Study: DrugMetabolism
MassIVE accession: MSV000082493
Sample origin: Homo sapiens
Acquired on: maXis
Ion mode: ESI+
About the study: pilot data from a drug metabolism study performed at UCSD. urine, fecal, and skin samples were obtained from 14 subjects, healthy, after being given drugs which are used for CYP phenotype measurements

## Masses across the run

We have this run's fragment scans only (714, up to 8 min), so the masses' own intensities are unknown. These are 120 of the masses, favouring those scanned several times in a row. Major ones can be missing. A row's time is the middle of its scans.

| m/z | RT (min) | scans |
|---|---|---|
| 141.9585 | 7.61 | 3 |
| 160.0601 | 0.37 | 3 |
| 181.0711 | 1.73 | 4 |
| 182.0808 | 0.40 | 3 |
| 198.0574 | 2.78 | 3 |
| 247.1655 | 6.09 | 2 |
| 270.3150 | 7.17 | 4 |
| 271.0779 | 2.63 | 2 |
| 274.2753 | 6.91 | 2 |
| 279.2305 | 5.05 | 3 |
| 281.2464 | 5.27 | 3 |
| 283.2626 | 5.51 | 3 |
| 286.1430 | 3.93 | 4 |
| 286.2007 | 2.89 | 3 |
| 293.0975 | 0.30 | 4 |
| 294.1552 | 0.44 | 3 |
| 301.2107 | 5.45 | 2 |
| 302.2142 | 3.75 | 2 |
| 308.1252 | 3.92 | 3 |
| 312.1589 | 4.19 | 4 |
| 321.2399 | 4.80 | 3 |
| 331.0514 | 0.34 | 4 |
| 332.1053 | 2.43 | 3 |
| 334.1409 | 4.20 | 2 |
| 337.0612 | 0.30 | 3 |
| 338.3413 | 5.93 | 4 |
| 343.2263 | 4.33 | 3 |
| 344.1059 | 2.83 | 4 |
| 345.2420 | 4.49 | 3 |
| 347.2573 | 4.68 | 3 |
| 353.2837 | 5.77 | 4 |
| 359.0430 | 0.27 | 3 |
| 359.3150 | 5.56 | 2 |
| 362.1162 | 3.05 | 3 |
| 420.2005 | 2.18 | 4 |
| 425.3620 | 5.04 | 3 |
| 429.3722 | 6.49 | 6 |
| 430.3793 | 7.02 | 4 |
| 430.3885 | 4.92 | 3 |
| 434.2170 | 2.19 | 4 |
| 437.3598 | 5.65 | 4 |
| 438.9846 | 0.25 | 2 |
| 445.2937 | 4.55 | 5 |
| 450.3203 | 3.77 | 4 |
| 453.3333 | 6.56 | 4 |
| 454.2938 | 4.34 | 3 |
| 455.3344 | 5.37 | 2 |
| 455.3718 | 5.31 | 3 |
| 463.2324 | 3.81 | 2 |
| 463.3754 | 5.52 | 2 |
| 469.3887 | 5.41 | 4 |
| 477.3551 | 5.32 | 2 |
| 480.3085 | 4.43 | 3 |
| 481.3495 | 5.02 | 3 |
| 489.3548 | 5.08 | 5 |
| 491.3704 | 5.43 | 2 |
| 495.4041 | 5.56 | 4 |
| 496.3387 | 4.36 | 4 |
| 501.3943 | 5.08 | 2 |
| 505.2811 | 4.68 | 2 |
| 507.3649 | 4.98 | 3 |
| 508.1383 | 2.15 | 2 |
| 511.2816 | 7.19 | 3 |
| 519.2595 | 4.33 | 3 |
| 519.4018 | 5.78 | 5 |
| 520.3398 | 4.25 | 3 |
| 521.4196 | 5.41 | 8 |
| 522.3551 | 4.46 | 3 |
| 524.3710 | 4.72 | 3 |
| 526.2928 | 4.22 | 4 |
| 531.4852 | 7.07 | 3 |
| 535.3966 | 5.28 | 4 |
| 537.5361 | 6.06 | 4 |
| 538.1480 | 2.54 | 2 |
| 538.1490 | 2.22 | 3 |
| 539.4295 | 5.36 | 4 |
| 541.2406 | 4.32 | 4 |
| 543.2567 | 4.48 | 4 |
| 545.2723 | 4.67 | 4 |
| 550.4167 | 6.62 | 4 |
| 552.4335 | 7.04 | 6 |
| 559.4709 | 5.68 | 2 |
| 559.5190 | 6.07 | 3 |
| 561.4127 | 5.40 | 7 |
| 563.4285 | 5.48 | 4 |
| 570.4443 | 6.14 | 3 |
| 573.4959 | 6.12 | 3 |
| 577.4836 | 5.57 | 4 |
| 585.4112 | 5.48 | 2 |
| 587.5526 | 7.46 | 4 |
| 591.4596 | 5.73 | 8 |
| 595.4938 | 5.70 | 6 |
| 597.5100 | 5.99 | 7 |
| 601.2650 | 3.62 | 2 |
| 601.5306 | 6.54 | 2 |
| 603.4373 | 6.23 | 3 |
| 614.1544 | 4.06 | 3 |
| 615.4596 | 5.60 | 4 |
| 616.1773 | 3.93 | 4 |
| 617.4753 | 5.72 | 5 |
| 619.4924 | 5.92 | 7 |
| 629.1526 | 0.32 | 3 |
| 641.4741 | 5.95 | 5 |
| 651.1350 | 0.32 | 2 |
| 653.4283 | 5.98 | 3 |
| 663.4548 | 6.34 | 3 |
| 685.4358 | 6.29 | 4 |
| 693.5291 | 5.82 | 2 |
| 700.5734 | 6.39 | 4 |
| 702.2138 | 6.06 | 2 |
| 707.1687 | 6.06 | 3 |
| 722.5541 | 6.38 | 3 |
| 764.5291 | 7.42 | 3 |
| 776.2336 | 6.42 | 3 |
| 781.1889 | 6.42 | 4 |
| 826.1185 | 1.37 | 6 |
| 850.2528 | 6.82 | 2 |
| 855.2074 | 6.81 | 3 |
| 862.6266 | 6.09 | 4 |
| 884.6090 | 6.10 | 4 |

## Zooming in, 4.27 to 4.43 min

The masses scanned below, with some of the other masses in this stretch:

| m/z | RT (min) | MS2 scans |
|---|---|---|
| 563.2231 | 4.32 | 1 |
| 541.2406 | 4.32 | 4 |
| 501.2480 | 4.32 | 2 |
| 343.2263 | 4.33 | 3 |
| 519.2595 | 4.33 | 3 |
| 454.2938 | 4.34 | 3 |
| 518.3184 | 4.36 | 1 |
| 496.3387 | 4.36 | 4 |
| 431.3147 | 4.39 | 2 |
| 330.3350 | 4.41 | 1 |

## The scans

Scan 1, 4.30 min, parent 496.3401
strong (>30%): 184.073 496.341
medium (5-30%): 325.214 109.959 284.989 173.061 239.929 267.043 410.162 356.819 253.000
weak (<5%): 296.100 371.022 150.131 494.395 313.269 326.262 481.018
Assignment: Best ion formula, uncertain: C24H51NO7P+. Confidence 0.77.
Fragment ions:
  184.073 C5H15NO4P+
  325.214 C15H34O5P+ (C9H17NO2 lost)
  496.341 precursor

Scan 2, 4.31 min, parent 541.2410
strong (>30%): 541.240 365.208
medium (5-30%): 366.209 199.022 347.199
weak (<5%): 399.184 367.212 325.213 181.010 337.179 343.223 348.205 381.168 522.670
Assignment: Ion C28H38NaO9+, likely [M+Na]+ of C28H38O9; structure open. Confidence 0.95.
Fragment ions:
  199.022 C6H8NaO6+
  325.213 C20H30NaO2+
  365.208 C22H30NaO3+ (C6H8O6 lost)
  541.240 precursor

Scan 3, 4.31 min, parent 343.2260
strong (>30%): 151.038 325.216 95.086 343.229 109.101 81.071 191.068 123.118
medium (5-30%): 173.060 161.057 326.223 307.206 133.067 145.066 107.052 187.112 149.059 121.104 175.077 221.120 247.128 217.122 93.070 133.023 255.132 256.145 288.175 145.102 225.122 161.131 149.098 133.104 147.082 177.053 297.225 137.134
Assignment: Mass differences fit H2O to 325.216, 2 H2O to 307.206. Fragments with one fitting formula: 109.101 C8H13+, 93.070 C7H9+.

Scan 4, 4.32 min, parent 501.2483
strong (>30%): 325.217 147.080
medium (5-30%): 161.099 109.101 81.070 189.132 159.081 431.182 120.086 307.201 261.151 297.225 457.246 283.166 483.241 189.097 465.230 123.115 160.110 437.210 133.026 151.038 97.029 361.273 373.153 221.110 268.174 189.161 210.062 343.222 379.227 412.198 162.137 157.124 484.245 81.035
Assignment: Mass differences fit C6H8O6 to 325.217. Fragments with one fitting formula: 109.101 C8H13+, 97.029 C5H5O2+, 81.070 C6H9+.

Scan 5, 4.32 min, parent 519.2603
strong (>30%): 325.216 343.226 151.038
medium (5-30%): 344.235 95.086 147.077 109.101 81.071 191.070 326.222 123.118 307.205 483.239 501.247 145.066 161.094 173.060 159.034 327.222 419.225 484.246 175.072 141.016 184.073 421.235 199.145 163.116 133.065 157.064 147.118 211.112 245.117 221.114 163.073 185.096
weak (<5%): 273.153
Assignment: Appears at about the same time as scan 2, and the two masses fit one molecule, C28H38O9, as [M+Na]+ there and [M+H]+ here. So this ion is probably C28H39O9+.
Fragment ions:
  95.086 C7H11+
  109.101 C8H13+
  133.065 C9H9O+
  151.038 C8H7O3+
  157.064 C11H9O+
  185.096 C13H13O+
  191.070 C11H11O3+
  211.112 C15H15O+
  245.117 C15H17O3+
  307.205 C22H27O+
  325.216 C22H29O2+ (C6H10O7 lost)
  343.226 C22H31O3+ (C6H8O6 lost)
  344.235 C22H32O3+•
  419.225 C20H35O9+ (C8H4 lost)
  421.235 C27H33O4+
  483.239 C28H35O7+ (2 H2O lost)
  501.247 C28H37O8+ (H2O lost)

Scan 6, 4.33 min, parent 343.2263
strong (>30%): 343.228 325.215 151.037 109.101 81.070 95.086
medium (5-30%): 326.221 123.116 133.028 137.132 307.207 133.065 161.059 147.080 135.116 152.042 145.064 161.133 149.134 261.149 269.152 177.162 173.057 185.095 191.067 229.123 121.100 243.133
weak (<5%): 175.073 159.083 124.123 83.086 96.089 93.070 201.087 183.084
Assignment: C=CCC=CCC=CCCCCCCCc1cccc(O)c1C(=O)O or a close isomer (C22H30O3, [M+H]+). Confidence 0.91.
Fragment ions:
  81.070 C6H9+
  83.086 C6H11+
  93.070 C7H9+
  95.086 C7H11+
  109.101 C8H13+
  123.116 C9H15+
  133.028 C8H5O2+
  133.065 C9H9O+
  135.116 C10H15+
  137.132 C10H17+
  145.064 C10H9O+ (C12H22O2 lost)
  147.080 C10H11O+ (C12H20O2 lost)
  161.059 C10H9O2+ (C12H22O lost)
  161.133 C12H17+ (C10H14O3 lost)
  261.149 C16H21O3+ (C6H10 lost)
  269.152 C18H21O2+ (C4H10O lost)
  325.215 C22H29O2+ (H2O lost)
  343.228 precursor

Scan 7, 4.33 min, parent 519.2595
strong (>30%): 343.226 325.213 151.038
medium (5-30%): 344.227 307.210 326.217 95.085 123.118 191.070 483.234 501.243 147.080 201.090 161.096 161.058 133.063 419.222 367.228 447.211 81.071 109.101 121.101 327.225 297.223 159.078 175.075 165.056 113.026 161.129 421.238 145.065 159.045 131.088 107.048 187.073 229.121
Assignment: Comes out with scan 2, and together they fit one molecule, C28H38O9, as [M+Na]+ there and [M+H]+ here. That would make the ion C28H39O9+.
Fragment ions:
  95.085 C7H11+
  107.048 C7H7O+
  109.101 C8H13+
  121.101 C9H13+
  145.065 C10H9O+
  147.080 C10H11O+
  151.038 C8H7O3+
  161.096 C11H13O+
  175.075 C11H11O2+
  191.070 C11H11O3+
  201.090 C13H13O2+
  229.121 C15H17O2+
  307.210 C15H31O6+
  343.226 C22H31O3+ (C6H8O6 lost)
  419.222 C27H31O4+
  421.238 C27H33O4+
  483.234 C28H35O7+ (2 H2O lost)

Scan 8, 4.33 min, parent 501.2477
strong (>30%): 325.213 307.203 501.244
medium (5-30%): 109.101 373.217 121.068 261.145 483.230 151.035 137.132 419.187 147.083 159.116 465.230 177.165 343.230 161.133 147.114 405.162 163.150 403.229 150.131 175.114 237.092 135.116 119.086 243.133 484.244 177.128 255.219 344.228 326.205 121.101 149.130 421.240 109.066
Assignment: Fragments with one fitting formula: 161.133 C12H17+, 159.116 C12H15+, 137.132 C10H17+, 121.101 C9H13+, 119.086 C9H11+, 109.101 C8H13+.

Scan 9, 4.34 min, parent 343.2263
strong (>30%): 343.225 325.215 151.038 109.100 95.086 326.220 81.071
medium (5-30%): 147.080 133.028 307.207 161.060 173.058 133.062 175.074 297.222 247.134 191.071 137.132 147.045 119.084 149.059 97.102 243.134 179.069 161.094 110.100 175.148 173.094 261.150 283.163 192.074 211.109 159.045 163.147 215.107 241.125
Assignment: [M+H]+ of C22H30O3. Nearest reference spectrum 2-Hydroxy-6-[(8Z,11Z)-8,11,14-pentadecatrien-1-yl]benzoic acid, C=CCC=CCC=CCCCCCCCc1cccc(O)c1C(=O)O; the fit is partial, so an isomer is as likely. Chain, branch and double-bond positions are not determined. Compound class: Benzenoids > Benzene and substituted derivatives.
Fragment ions:
  95.086 C7H11+
  109.100 C8H13+
  119.084 C9H11+
  133.028 C8H5O2+
  147.080 C10H11O+ (C12H20O2 lost)
  149.059 C9H9O2+ (C13H22O lost)
  151.038 C8H7O3+ (C14H24 lost)
  175.074 C11H11O2+ (C11H20O lost)
  179.069 C10H11O3+ (C12H20 lost)
  191.071 C11H11O3+ (C11H20 lost)
  325.215 C22H29O2+ (H2O lost)
  343.225 precursor

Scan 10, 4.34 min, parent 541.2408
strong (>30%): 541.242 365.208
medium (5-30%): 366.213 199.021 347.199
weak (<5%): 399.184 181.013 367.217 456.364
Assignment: Ion C28H38NaO9+, likely [M+Na]+ of C28H38O9; structure open. Confidence 0.95.
Fragment ions:
  199.021 C6H8NaO6+
  347.199 C24H27O2+
  365.208 C22H30NaO3+ (C6H8O6 lost)
  541.242 precursor

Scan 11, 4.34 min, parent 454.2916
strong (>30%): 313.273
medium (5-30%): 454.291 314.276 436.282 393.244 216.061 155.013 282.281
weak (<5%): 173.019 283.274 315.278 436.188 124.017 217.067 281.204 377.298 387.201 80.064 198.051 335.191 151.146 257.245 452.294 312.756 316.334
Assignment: lysophosphatidylethanolamine; LPE 16:0; C21H44NO7P; [M+H]+.
Fragment ions:
  313.273 C19H37O3+ (C2H8NO4P lost)
  436.282 C21H43NO6P+ (H2O lost)
  454.291 precursor

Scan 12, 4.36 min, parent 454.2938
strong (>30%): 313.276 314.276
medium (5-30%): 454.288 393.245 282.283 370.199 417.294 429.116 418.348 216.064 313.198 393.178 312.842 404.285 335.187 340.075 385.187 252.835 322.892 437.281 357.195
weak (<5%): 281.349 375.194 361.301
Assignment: Level 3: LPE 16:0 | C21H44NO7P | [M+H]+.
Fragment ions:
  216.064 C5H15NO6P+
  370.199 C15H33NO7P+ (C6H12 lost)
  454.288 precursor

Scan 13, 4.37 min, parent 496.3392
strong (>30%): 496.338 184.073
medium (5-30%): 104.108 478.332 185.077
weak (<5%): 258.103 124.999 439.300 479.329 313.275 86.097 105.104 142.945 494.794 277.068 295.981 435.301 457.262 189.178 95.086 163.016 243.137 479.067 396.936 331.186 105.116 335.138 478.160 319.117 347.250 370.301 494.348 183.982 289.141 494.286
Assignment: Level 3: LPC 16:0 | C24H50NO7P | [M+H]+.
Fragment ions:
  86.097 C5H12N+
  104.108 C5H14NO+
  124.999 C2H6O4P+
  184.073 C5H15NO4P+
  496.338 precursor

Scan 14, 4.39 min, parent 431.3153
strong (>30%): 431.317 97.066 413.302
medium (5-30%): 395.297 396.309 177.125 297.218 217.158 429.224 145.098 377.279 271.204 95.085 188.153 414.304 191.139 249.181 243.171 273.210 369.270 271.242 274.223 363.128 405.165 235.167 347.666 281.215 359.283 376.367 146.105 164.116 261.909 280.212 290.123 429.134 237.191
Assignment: Ion formula C27H43O4+; adduct and structure open.

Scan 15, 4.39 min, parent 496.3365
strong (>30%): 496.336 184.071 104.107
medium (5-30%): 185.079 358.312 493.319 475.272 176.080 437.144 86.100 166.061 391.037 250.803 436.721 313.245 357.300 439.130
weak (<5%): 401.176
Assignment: Best ion formula, uncertain: C24H51NO7P+.

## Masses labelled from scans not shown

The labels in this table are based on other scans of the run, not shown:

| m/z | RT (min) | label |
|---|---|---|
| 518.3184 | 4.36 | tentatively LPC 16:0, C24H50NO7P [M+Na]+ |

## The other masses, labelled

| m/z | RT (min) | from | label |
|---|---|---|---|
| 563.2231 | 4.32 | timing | probably [M+2Na-H]+ of the molecule that gives 541.2406 (C28H38O9) |
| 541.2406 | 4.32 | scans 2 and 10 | probably C28H38O9 [M+Na]+ |
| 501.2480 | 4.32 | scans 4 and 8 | no label |
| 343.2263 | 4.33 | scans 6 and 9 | C=CCC=CCC=CCCCCCCCc1cccc(O)c1C(=O)O or an isomer, C22H30O3 [M+H]+ |
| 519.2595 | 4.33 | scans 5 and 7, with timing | probably [M+H]+ of the molecule that gives 541.2406 (C28H38O9) |
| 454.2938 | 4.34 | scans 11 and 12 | LPE 16:0, C21H44NO7P [M+H]+ |
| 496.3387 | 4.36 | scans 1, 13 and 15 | LPC 16:0, C24H50NO7P [M+H]+ |
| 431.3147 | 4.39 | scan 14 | probably C27H43O4+ |
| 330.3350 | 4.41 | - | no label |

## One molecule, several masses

- At 4.32 min, 3 masses probably come from one molecule, C28H38O9: 541.2406 [M+Na]+, 519.2595 [M+H]+ and 563.2231 [M+2Na-H]+.